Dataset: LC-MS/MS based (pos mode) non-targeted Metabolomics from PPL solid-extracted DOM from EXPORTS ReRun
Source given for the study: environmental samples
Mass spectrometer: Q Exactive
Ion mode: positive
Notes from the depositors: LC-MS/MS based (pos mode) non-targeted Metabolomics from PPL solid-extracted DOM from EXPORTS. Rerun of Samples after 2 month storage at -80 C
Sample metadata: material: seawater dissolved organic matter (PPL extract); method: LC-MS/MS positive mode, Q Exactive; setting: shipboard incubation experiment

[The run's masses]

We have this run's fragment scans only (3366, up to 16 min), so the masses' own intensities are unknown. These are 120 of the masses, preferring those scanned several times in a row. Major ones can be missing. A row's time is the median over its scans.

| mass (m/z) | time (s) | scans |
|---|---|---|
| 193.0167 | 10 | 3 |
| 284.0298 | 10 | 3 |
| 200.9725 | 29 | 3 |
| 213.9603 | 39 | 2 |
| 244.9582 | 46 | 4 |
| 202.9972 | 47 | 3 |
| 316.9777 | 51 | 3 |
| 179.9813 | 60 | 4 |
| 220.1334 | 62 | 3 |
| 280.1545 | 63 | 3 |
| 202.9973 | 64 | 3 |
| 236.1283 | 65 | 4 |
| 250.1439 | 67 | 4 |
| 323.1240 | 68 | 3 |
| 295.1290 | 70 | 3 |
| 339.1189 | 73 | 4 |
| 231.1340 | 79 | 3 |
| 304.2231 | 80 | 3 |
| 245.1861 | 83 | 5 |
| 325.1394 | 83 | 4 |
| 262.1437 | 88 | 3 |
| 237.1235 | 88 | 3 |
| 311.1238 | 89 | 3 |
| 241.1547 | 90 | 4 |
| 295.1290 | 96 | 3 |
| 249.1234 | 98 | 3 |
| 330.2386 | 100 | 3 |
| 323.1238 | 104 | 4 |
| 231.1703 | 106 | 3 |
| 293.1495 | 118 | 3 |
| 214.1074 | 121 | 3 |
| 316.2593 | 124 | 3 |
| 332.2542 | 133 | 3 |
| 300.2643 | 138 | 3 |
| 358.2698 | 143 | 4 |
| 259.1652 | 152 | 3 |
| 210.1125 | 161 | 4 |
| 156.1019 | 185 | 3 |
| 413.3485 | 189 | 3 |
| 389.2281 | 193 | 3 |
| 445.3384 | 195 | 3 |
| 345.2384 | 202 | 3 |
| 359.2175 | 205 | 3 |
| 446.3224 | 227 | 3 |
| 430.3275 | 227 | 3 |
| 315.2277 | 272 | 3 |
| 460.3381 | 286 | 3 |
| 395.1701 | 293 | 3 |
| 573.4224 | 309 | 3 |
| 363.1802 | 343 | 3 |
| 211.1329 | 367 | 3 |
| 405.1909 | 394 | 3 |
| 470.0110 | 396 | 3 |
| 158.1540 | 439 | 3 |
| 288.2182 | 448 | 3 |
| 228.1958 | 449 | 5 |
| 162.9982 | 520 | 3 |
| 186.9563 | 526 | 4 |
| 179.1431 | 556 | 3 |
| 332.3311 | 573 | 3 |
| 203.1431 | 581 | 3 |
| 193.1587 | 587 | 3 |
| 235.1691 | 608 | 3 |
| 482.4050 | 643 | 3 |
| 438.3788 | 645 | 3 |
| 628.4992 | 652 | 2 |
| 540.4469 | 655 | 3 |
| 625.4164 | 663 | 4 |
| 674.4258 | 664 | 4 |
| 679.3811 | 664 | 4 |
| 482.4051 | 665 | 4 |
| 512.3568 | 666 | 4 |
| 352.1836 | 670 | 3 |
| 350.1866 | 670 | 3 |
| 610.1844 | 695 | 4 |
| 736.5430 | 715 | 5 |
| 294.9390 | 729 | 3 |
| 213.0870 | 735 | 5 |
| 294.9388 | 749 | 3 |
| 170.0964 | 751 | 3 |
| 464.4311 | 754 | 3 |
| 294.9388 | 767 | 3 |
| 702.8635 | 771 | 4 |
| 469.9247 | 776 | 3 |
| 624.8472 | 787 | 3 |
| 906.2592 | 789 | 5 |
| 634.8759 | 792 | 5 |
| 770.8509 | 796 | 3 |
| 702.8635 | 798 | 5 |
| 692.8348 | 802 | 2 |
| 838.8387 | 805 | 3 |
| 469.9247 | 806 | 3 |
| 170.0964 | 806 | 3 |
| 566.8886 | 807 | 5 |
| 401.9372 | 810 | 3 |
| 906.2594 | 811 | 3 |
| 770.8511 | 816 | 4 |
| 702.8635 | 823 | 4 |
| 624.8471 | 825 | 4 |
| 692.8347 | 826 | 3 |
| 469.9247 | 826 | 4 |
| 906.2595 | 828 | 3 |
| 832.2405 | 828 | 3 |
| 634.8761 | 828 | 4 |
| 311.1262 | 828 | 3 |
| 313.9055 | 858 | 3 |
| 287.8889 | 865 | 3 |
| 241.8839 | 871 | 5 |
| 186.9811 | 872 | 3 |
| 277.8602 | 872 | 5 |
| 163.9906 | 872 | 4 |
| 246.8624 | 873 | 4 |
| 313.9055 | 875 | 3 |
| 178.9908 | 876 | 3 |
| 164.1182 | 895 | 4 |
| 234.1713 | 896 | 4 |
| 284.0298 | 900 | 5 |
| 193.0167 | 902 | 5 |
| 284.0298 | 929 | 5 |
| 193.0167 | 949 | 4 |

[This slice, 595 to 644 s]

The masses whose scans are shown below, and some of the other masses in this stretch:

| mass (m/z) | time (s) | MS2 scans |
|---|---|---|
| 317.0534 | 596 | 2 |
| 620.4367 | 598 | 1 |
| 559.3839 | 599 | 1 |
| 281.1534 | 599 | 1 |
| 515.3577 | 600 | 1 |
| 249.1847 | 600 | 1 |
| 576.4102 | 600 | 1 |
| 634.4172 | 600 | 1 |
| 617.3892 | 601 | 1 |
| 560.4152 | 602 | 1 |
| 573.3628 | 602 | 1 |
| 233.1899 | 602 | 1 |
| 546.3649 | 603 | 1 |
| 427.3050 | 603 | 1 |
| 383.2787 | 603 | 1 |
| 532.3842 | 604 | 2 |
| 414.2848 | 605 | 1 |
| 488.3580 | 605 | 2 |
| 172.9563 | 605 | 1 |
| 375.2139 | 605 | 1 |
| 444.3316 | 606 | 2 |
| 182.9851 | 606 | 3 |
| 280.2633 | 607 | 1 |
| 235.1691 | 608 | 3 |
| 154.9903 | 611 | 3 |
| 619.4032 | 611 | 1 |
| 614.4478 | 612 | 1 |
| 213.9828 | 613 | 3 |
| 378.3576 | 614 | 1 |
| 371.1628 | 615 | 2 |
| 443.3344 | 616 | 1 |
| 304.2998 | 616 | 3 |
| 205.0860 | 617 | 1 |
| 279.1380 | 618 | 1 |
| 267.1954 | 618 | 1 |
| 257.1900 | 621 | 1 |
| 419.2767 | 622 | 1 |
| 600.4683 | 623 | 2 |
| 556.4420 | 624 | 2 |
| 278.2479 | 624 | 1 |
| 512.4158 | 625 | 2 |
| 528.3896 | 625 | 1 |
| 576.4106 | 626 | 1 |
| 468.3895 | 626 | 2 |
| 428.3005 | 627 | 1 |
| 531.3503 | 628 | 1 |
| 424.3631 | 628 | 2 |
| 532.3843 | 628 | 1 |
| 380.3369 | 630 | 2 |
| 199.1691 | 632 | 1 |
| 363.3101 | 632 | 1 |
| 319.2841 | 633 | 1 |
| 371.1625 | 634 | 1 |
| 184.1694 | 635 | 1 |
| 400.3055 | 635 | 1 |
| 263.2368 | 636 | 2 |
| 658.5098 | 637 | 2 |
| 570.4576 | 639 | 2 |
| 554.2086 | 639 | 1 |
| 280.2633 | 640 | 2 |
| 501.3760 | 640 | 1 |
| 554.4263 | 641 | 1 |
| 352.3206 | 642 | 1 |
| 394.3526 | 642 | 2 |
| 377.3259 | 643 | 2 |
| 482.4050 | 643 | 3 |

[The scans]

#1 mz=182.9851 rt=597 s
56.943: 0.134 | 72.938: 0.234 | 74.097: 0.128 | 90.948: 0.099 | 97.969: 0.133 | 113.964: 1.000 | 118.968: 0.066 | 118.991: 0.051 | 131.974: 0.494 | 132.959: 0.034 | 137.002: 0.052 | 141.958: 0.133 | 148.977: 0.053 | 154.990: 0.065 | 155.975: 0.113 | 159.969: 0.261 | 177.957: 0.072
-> Reads as inorganic or metal-containing ion.

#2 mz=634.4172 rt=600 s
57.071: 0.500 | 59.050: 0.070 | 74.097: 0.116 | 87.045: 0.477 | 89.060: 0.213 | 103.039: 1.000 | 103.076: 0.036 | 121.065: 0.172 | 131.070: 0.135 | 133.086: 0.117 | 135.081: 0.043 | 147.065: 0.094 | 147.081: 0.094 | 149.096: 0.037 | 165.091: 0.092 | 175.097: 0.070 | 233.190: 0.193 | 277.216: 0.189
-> C32H60NO11+; most likely C32H56O11 as [M+NH4]+. No structure assigned. Likely class: Benzene and substituted derivatives.
Fragment ions: 57.071 = C4H9+; 59.050 = C3H7O+; 87.045 = C4H7O2+; 89.060 = C4H9O2+; 103.039 = C4H7O3+; 121.065 = C8H9O+; 131.070 = C6H11O3+; 133.086 = C6H13O3+; 135.081 = C9H11O+; 147.065 = C6H11O4+; 147.081 = C10H11O+; 165.091 = C10H13O2+; 175.097 = C8H15O4+; 233.190 = C16H25O+; 277.216 = C18H29O2+
Ranked candidates for C32H56O11 [M+NH4]+: CC(C)(C)CC(C)(C)c1ccc(OCCOCCOCCOCCOCCOCCOCCOCCOCC(=O)O)cc1 (in silico), p=0.09; CCCCCCCCc1ccccc1OCCOCCOCCOCCOCCOCCOCCOCCOCC(=O)O, p=0.06; CCCCCCCCc1ccc(OCCOCCOCCOCCOCCOCCOCCOCCOCC(=O)O)cc1, p=0.03; not listed, p=0.82

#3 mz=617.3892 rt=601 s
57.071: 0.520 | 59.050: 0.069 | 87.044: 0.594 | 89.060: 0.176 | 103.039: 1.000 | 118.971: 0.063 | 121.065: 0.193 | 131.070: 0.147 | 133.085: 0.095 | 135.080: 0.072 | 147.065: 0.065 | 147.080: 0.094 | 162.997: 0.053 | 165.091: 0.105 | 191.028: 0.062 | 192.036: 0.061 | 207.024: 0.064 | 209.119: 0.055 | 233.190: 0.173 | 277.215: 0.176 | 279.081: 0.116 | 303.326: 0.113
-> Elutes with scan 2, and the two masses fit one molecule, C32H56O11, as [M+NH4]+ there and [M+H]+ here. The ion is then C32H57O11+.
Fragment ions: 57.071 = C4H9+; 59.050 = C3H7O+; 87.044 = C4H7O2+; 89.060 = C4H9O2+; 103.039 = C4H7O3+; 121.065 = C8H9O+; 131.070 = C6H11O3+; 135.080 = C9H11O+; 147.065 = C6H11O4+; 147.080 = C10H11O+; 165.091 = C10H13O2+; 233.190 = C16H25O+

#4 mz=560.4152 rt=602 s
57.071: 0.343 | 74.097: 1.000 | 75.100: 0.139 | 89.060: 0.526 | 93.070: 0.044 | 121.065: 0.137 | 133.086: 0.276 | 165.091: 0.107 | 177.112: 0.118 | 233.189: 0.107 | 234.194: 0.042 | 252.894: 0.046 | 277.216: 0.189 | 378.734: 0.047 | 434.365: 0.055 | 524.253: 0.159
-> By mass alone: 133.086 C6H13O3+, 121.065 C8H9O+, 89.060 C4H9O2+, 74.097 C4H12N+. Commonly read as 133.086 (polyethylene glycol unit), 89.060 (polyethylene glycol unit), though other structures fit. Formula: undetermined. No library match.

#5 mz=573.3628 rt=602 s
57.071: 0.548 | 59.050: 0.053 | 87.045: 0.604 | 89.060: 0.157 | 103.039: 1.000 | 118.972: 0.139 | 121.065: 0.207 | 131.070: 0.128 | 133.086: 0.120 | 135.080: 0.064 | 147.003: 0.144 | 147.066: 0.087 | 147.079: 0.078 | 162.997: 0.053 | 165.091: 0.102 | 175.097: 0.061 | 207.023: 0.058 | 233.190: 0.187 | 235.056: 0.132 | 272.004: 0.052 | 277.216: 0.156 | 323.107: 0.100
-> C30H53O10+; most likely C30H52O10 as [M+H]+. No structure assigned.
Fragment ions: 57.071 = C4H9+; 59.050 = C3H7O+; 87.045 = C4H7O2+; 89.060 = C4H9O2+; 103.039 = C4H7O3+; 121.065 = C8H9O+; 131.070 = C6H11O3+; 133.086 = C6H13O3+; 135.080 = C9H11O+; 147.066 = C6H11O4+; 165.091 = C10H13O2+; 175.097 = C8H15O4+; 233.190 = C16H25O+; 277.216 = C18H29O2+
Ranked candidates for C30H52O10 [M+H]+: CCCCCCCCc1ccc(OCCOCCOCCOCCOCCOCCOCCOCC(=O)O)cc1, p=0.29; CC(C)(C)CC(C)(C)c1ccc(OCCOCCOCCOCCOCCOCCOCCOCC(=O)O)cc1 (in silico), p=0.12; not listed, p=0.59

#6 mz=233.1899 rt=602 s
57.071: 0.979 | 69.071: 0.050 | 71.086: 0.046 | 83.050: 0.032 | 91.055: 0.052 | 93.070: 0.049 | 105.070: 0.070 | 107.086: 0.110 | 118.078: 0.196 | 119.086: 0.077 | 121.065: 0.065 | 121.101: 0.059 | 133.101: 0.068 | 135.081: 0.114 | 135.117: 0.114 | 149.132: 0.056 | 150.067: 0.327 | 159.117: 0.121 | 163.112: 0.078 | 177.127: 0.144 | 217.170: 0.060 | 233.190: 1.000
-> Ion formula C16H25O+; adduct and structure open.
Fragment ions: 57.071 = C4H9+ (loss of C12H16O); 69.071 = C5H9+ (loss of C11H16O); 71.086 = C5H11+ (loss of C11H14O); 91.055 = C7H7+ (loss of C9H18O); 93.070 = C7H9+ (loss of C9H16O); 105.070 = C8H9+ (loss of C8H16O); 107.086 = C8H11+ (loss of C8H14O); 118.078 = C9H10+•; 119.086 = C9H11+ (loss of C7H14O); 121.065 = C8H9O+ (loss of C8H16); 121.101 = C9H13+ (loss of C7H12O); 133.101 = C10H13+ (loss of C6H12O); 135.081 = C9H11O+ (loss of C7H14); 135.117 = C10H15+ (loss of C6H10O); 149.132 = C11H17+ (loss of C5H8O); 159.117 = C12H15+ (loss of C4H10O); 163.112 = C11H15O+ (loss of C5H10); 177.127 = C12H17O+ (loss of C4H8); 233.190 = C16H25O+ (precursor)

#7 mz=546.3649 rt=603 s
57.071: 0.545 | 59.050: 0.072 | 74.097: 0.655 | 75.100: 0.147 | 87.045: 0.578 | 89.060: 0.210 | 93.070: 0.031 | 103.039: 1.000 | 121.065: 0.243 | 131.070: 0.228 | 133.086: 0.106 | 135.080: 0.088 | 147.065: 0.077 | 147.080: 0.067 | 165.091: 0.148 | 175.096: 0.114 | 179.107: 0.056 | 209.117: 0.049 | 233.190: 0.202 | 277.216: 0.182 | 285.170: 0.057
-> Ion formula C28H52NO9+; adduct and structure open.
Fragment ions: 57.071 = C4H9+; 59.050 = C3H7O+; 87.045 = C4H7O2+; 89.060 = C4H9O2+; 103.039 = C4H7O3+; 121.065 = C8H9O+; 131.070 = C6H11O3+; 133.086 = C6H13O3+; 135.080 = C9H11O+; 147.065 = C6H11O4+; 147.080 = C10H11O+; 165.091 = C10H13O2+; 175.096 = C8H15O4+; 179.107 = C11H15O2+; 233.190 = C16H25O+; 277.216 = C18H29O2+; 285.170 = C15H25O5+

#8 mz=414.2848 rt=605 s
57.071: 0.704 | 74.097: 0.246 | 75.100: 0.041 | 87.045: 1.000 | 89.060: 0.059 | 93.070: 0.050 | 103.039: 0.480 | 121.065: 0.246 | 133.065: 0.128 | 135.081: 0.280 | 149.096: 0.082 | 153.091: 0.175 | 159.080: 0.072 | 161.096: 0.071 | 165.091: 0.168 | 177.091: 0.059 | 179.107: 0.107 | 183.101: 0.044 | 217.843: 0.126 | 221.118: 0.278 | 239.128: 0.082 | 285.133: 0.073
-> Ion formula C22H40NO6+; adduct and structure open.
Fragment ions: 57.071 = C4H9+; 87.045 = C4H7O2+; 93.070 = C7H9+; 103.039 = C4H7O3+; 121.065 = C8H9O+; 133.065 = C9H9O+; 135.081 = C9H11O+; 149.096 = C10H13O+; 153.091 = C9H13O2+; 159.080 = C11H11O+; 161.096 = C11H13O+; 165.091 = C10H13O2+; 177.091 = C11H13O2+; 179.107 = C11H15O2+; 183.101 = C10H15O3+; 221.118 = C13H17O3+; 239.128 = C13H19O4+ (loss of C9H21NO2); 285.133 = C14H21O6+ (loss of C8H19N)

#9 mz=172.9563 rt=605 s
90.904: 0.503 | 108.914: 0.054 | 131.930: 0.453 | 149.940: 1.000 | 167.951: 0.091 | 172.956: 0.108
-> Reads as inorganic or metal-containing ion.

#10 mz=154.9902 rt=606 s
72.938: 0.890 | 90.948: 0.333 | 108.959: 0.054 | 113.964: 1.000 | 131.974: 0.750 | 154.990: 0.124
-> Reads as inorganic or metal-containing ion.

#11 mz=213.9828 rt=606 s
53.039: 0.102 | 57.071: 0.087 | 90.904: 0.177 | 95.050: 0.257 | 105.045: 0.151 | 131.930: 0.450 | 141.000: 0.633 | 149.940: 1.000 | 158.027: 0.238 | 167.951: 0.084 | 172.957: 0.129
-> Reads as inorganic or metal-containing ion. A better scan would help confirm this.

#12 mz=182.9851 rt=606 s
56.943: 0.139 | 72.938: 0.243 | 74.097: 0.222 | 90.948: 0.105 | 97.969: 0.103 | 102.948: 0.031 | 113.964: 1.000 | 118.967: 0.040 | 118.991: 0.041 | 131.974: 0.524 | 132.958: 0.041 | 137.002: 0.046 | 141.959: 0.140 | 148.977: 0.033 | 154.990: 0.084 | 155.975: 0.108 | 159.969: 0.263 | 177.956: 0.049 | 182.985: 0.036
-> Reads as inorganic or metal-containing ion.

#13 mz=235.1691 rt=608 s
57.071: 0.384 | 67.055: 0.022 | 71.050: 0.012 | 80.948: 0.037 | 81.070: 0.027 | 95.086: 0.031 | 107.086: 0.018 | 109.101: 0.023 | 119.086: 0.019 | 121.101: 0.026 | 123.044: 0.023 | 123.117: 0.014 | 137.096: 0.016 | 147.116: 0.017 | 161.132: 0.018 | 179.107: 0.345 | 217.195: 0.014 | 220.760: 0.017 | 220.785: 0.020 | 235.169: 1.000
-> [M+H]+ of C15H22O2, probably 3,5-Ditert-butyl-4-hydroxybenzaldehyde, CC(C)(C)c1cc(C=O)cc(C(C)(C)C)c1O.
Fragment ions: 57.071 = C4H9+ (*C(C)(C)C); 67.055 = C5H7+ (loss of C10H16O2); 81.070 = C6H9+ (loss of C9H14O2); 95.086 = C7H11+ (loss of C8H12O2); 107.086 = C8H11+ (loss of C7H12O2); 109.101 = C8H13+ (loss of C7H10O2); 119.086 = C9H11+ (loss of C6H12O2); 121.101 = C9H13+ (loss of C6H10O2); 123.044 = C7H7O2+ (loss of C8H16); 137.096 = C9H13O+ (loss of C6H10O); 147.116 = C11H15+ (loss of C4H8O2); 161.132 = C12H17+ (loss of C3H6O2); 179.107 = C11H15O2+ (*c1cc(C=O)cc(C(C)(C)C)c1O); 235.169 = C15H23O2+ (precursor)
Ranked candidates for C15H22O2 [M+H]+: 3,5-Ditert-butyl-4-hydroxybenzaldehyde, CC(C)(C)c1cc(C=O)cc(C(C)(C)C)c1O, p=0.84; 3,5-Di-tert-butylsalicylaldehyde, CC(C)(C)c1cc(C=O)c(O)c(C(C)(C)C)c1, p=0.06; not listed, p=0.10

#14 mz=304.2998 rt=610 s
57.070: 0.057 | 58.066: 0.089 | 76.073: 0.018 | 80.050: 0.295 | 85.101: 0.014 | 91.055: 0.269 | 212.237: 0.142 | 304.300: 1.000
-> Likely Benzododecinium, CCCCCCCCCCCC[N+](C)(C)Cc1ccccc1 or a close isomer (C21H38N, [M]+).
Fragment ions: 57.070 = C4H9+; 58.066 = C3H8N+; 80.050 = C5H6N+; 85.101 = C6H13+; 91.055 = C7H7+; 212.237 = C14H30N+ (loss of C7H8); 304.300 = C21H38N+ (precursor)

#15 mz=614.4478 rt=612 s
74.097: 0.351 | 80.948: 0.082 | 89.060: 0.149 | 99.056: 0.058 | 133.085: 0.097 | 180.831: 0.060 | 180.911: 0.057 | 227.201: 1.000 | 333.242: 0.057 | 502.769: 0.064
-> Ion formula C30H64NO11+; adduct and structure open. Likely class: Fatty Acyls.
Fragment ions: 89.060 = C4H9O2+; 133.085 = C6H13O3+; 227.201 = C14H27O2+

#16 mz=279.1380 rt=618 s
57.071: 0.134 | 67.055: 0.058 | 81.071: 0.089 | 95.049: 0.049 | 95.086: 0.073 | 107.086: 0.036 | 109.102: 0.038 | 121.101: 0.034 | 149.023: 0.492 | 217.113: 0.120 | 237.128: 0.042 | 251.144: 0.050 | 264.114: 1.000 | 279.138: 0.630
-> Ion formula C19H19O2+; adduct and structure open.
Fragment ions: 57.071 = C4H9+; 67.055 = C5H7+; 81.071 = C6H9+ (loss of C13H10O2); 95.049 = C6H7O+ (loss of C13H12O); 95.086 = C7H11+ (loss of C12H8O2); 237.128 = C17H17O+ (loss of C2H2O); 251.144 = C18H19O+ (loss of CO); 264.114 = C18H16O2+•; 279.138 = C19H19O2+ (precursor)

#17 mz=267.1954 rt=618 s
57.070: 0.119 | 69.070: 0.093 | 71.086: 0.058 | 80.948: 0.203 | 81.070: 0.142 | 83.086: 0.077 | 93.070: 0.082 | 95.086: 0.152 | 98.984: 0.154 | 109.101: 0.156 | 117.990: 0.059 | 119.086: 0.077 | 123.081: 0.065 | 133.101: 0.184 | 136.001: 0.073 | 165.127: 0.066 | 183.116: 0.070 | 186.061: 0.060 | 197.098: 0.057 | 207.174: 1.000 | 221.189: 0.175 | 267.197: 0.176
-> Ion formula C16H27O3+; adduct and structure open.
Fragment ions: 57.070 = C4H9+; 69.070 = C5H9+ (loss of C11H18O3); 71.086 = C5H11+ (loss of C11H16O3); 81.070 = C6H9+ (loss of C10H18O3); 83.086 = C6H11+ (loss of C10H16O3); 93.070 = C7H9+ (loss of C9H18O3); 95.086 = C7H11+ (loss of C9H16O3); 109.101 = C8H13+ (loss of C8H14O3); 119.086 = C9H11+ (loss of C7H16O3); 123.081 = C8H11O+ (loss of C8H16O2); 133.101 = C10H13+ (loss of C6H14O3); 165.127 = C11H17O+ (loss of C5H10O2); 207.174 = C14H23O+ (loss of C2H4O2); 267.197 = C16H27O3+ (precursor)
Ranked candidates for C16H26O3 [M+H]+: CC(=O)OCC(C)C1CCC2(C)C(=O)CCCC12C, p=0.06; CC(=O)OC(C)(C)C1CCC2(C)CCCC(=O)C2C1, p=0.04; not listed, p=0.90

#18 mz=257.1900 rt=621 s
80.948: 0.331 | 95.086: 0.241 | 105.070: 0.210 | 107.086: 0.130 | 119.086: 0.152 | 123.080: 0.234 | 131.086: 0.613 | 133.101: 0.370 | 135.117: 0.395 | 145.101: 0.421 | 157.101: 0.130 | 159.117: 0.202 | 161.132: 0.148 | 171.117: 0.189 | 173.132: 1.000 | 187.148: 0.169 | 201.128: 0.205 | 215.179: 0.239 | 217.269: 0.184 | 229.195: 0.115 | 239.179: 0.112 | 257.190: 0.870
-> Ion formula C18H25O+; adduct and structure open.
Fragment ions: 95.086 = C7H11+ (loss of C11H14O); 105.070 = C8H9+ (loss of C10H16O); 107.086 = C8H11+ (loss of C10H14O); 119.086 = C9H11+ (loss of C9H14O); 123.080 = C8H11O+ (loss of C10H14); 131.086 = C10H11+ (loss of C8H14O); 133.101 = C10H13+ (loss of C8H12O); 135.117 = C10H15+ (loss of C8H10O); 145.101 = C11H13+ (loss of C7H12O); 157.101 = C12H13+ (loss of C6H12O); 159.117 = C12H15+ (loss of C6H10O); 161.132 = C12H17+ (loss of C6H8O); 171.117 = C13H15+ (loss of C5H10O); 173.132 = C13H17+ (loss of C5H8O); 187.148 = C14H19+ (loss of C4H6O); 201.128 = C14H17O+ (loss of C4H8); 215.179 = C16H23+ (loss of C2H2O); 229.195 = C17H25+ (loss of CO); 239.179 = C18H23+ (loss of H2O); 257.190 = C18H25O+ (precursor)

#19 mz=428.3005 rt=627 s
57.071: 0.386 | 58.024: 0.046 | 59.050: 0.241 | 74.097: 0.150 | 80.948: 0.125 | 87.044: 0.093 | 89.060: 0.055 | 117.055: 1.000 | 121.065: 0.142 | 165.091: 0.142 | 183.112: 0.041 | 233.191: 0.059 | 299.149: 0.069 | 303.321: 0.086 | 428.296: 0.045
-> C23H42NO6+; most likely C23H38O6 as [M+NH4]+. No structure assigned.
Fragment ions: 57.071 = C4H9+; 59.050 = C3H7O+; 87.044 = C4H7O2+; 117.055 = C5H9O3+; 121.065 = C8H9O+; 165.091 = C10H13O2+; 233.191 = C16H25O+ (loss of C7H17NO5)
Ranked candidates for C23H38O6 [M+NH4]+: COC(=O)COCCOCCOCCOc1ccc(C(C)(C)CC(C)(C)C)cc1 (in silico), p=0.17; not listed, p=0.83

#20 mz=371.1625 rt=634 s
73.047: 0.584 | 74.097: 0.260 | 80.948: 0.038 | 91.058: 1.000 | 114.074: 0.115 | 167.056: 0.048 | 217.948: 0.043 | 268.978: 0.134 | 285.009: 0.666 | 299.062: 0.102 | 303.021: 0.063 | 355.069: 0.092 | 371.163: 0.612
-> Reads as siloxane background ion.

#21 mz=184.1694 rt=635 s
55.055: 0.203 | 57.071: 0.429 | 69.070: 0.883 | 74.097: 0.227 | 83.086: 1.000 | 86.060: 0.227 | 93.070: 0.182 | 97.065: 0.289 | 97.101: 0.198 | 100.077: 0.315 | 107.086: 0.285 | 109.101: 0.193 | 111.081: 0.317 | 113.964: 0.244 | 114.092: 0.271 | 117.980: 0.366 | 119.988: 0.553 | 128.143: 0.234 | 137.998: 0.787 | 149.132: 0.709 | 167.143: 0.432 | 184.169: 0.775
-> Ion formula C11H22NO+; adduct and structure open.
Fragment ions: 55.055 = C4H7+ (loss of C7H15NO); 57.071 = C4H9+ (loss of C7H13NO); 69.070 = C5H9+ (loss of C6H13NO); 74.097 = C4H12N+ (loss of C7H10O); 83.086 = C6H11+ (loss of C5H11NO); 86.060 = C4H8NO+ (loss of C7H14); 93.070 = C7H9+; 97.065 = C6H9O+ (loss of C5H13N); 97.101 = C7H13+ (loss of C4H9NO); 100.077 = C5H10NO+ (loss of C6H12); 107.086 = C8H11+; 109.101 = C8H13+ (loss of C3H9NO); 111.081 = C7H11O+ (loss of C4H11N); 114.092 = C6H12NO+ (loss of C5H10); 128.143 = C8H18N+ (loss of C3H4O); 149.132 = C11H17+ (loss of H2O + NH3); 167.143 = C11H19O+ (loss of NH3); 184.169 = C11H22NO+ (precursor)
Ranked candidates for C11H23NO2 [M+H-H2O]+: 3-hydroxyundecanamide, CCCCCCCCC(O)CC(N)=O, p=0.23; not listed, p=0.77

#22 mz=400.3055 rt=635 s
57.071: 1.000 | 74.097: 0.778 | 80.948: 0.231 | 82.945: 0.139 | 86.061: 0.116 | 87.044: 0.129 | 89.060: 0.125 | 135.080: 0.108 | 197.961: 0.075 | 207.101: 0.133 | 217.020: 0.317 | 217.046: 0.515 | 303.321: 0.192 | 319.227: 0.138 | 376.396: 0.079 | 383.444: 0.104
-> By mass alone: 135.080 C9H11O+, 89.060 C4H9O2+, 87.044 C4H7O2+. Formula: undetermined. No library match.

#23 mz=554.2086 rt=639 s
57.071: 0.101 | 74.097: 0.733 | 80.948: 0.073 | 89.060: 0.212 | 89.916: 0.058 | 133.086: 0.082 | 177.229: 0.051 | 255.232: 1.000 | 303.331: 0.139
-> Ion formula C35H33KNO3+; adduct and structure open. Another ion of the same compound would help confirm this.

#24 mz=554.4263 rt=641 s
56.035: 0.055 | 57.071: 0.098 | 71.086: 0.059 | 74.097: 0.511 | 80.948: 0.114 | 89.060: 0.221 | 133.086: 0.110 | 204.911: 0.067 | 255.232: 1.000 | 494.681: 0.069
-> Ion formula C28H60NO9+; adduct and structure open.
Fragment ions: 57.071 = C4H9+; 71.086 = C5H11+; 89.060 = C4H9O2+; 133.086 = C6H13O3+; 255.232 = C16H31O2+

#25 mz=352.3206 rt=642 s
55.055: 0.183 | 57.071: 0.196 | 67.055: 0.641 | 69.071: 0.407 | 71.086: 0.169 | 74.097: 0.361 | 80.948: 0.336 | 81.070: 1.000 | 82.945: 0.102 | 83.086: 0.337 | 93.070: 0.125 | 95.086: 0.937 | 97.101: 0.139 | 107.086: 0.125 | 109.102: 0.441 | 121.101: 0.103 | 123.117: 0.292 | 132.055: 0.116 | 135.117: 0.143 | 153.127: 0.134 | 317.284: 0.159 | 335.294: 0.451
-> Ion formula C22H42NO2+; adduct and structure open.
Fragment ions: 55.055 = C4H7+; 57.071 = C4H9+; 67.055 = C5H7+; 69.071 = C5H9+; 71.086 = C5H11+; 81.070 = C6H9+; 83.086 = C6H11+; 93.070 = C7H9+; 95.086 = C7H11+; 97.101 = C7H13+; 107.086 = C8H11+; 109.102 = C8H13+; 121.101 = C9H13+; 123.117 = C9H15+; 135.117 = C10H15+; 153.127 = C10H17O+ (loss of C12H25NO); 317.284 = C22H37O+ (loss of H2O + NH3)

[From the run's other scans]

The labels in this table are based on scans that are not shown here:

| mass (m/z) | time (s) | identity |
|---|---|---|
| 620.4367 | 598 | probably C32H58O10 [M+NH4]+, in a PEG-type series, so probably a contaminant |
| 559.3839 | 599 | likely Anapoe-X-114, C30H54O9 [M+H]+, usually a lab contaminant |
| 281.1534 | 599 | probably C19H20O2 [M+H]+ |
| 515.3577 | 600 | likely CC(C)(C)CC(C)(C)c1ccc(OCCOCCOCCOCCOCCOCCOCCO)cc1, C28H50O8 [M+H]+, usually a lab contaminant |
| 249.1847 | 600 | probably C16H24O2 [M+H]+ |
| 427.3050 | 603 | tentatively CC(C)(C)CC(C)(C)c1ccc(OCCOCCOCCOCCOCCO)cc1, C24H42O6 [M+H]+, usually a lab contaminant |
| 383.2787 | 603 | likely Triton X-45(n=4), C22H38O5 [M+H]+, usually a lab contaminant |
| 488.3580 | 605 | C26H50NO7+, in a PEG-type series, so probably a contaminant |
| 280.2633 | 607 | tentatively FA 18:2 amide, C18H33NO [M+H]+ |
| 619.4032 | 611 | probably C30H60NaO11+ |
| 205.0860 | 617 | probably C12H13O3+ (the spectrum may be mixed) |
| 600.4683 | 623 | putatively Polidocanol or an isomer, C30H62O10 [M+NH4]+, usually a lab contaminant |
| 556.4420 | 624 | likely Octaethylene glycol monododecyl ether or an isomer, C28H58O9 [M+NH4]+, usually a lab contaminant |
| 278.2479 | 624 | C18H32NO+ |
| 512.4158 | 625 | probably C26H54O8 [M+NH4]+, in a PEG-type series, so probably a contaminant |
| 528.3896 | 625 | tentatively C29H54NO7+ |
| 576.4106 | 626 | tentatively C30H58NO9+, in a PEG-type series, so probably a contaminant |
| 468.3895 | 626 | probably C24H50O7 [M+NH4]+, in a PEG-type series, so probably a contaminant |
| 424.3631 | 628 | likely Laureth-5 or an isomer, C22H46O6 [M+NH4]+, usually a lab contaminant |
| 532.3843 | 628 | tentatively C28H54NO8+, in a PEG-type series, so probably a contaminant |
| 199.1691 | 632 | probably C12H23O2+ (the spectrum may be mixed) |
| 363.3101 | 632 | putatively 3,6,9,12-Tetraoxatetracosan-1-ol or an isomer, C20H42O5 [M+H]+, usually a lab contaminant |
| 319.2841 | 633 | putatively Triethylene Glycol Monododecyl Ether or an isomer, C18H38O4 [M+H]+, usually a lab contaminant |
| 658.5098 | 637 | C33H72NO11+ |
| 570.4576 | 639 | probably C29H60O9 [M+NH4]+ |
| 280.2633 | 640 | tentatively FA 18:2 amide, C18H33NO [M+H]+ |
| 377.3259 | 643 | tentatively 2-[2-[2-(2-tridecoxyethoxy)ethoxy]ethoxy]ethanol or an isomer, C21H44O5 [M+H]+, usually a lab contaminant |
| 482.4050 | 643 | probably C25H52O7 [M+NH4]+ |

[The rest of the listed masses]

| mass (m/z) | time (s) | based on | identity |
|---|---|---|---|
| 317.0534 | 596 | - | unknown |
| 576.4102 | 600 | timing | probably [M+NH4]+ of the molecule that gives 559.3839 (likely Anapoe-X-114), usually a lab contaminant |
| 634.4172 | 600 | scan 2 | probably C32H56O11 [M+NH4]+ |
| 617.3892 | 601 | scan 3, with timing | probably [M+H]+ of the molecule that gives 634.4172 (C32H56O11) |
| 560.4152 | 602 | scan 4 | unknown |
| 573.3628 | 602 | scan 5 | probably C30H52O10 [M+H]+ |
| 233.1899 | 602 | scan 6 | C16H25O+ |
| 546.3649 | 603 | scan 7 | C28H52NO9+ |
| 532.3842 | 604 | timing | probably [M+NH4]+ of the molecule that gives 515.3577 (C28H50O8), usually a lab contaminant |
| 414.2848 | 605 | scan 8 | C22H40NO6+ |
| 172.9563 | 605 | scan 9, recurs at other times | probably an inorganic or metal-containing ion (perhaps background, or a peak's tail) |
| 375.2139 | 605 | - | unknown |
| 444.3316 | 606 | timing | probably [M+NH4]+ of the molecule that gives 427.3050 (tentatively CC(C)(C)CC(C)(C)c1ccc(OCCOCCOCCOCCOCCO)cc1), usually a lab contaminant |
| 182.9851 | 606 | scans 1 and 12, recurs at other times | probably an inorganic or metal-containing ion (perhaps background, or a peak's tail) |
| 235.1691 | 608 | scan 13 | likely 3,5-Ditert-butyl-4-hydroxybenzaldehyde, C15H22O2 [M+H]+, usually a lab contaminant |
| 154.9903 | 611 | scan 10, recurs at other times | probably an inorganic or metal-containing ion (perhaps background, or a peak's tail) |
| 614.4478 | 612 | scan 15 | C30H64NO11+ |
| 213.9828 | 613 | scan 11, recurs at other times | probably an inorganic or metal-containing ion (perhaps background, or a peak's tail) |
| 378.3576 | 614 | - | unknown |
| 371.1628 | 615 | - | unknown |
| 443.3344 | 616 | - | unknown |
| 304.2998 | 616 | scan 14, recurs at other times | likely Benzododecinium or an isomer, C21H38N [M]+, usually a lab contaminant (perhaps background, or a peak's tail) |
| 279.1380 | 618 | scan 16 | C19H19O2+ |
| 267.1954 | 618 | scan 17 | C16H27O3+ |
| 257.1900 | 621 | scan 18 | C18H25O+ |
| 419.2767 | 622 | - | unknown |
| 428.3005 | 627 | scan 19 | probably C23H38O6 [M+NH4]+ |
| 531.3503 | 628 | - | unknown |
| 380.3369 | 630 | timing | probably [M+NH4]+ of the molecule that gives 363.3101 (putatively 3,6,9,12-Tetraoxatetracosan-1-ol or an isomer), usually a lab contaminant |
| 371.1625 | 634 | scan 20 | probably a siloxane background ion |
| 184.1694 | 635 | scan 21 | C11H22NO+ |
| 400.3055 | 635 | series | likely an ethoxylated polymer, in a series with steps of C2H4O |
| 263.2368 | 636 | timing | probably [M+H-NH3]+ of the molecule that gives 280.2633 (tentatively FA 18:2 amide) |
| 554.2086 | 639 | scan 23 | probably C35H33KNO3+ |
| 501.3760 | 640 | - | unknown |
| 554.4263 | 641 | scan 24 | C28H60NO9+ |
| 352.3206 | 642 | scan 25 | C22H42NO2+ |
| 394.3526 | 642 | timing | probably [M+NH4]+ of the molecule that gives 377.3259 (C21H44O5), usually a lab contaminant |

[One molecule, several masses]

- At 599 s, 2 masses probably come from one molecule, likely Anapoe-X-114 (C30H54O9), usually a lab contaminant: 559.3839 [M+H]+ and 576.4102 [M+NH4]+.
- At 600 s, 2 masses probably come from one molecule, likely CC(C)(C)CC(C)(C)c1ccc(OCCOCCOCCOCCOCCOCCOCCO)cc1 (C28H50O8), usually a lab contaminant: 515.3577 [M+H]+ and 532.3842 [M+NH4]+.
- At 600 s, 2 masses probably come from one molecule, C32H56O11: 634.4172 [M+NH4]+ and 617.3892 [M+H]+.
- At 603 s, 2 masses probably come from one molecule, tentatively CC(C)(C)CC(C)(C)c1ccc(OCCOCCOCCOCCOCCO)cc1 (C24H42O6), usually a lab contaminant: 427.3050 [M+H]+ and 444.3316 [M+NH4]+.
- At 632 s, 2 masses probably come from one molecule, putatively 3,6,9,12-Tetraoxatetracosan-1-ol or an isomer (C20H42O5), usually a lab contaminant: 363.3101 [M+H]+ and 380.3369 [M+NH4]+.
- At 640 s, 2 masses probably come from one molecule, tentatively FA 18:2 amide (C18H33NO): 280.2633 [M+H]+ and 263.2368 [M+H-NH3]+.
- At 643 s, 2 masses probably come from one molecule, tentatively 2-[2-[2-(2-tridecoxyethoxy)ethoxy]ethoxy]ethanol or an isomer (C21H44O5), usually a lab contaminant: 377.3259 [M+H]+ and 394.3526 [M+NH4]+.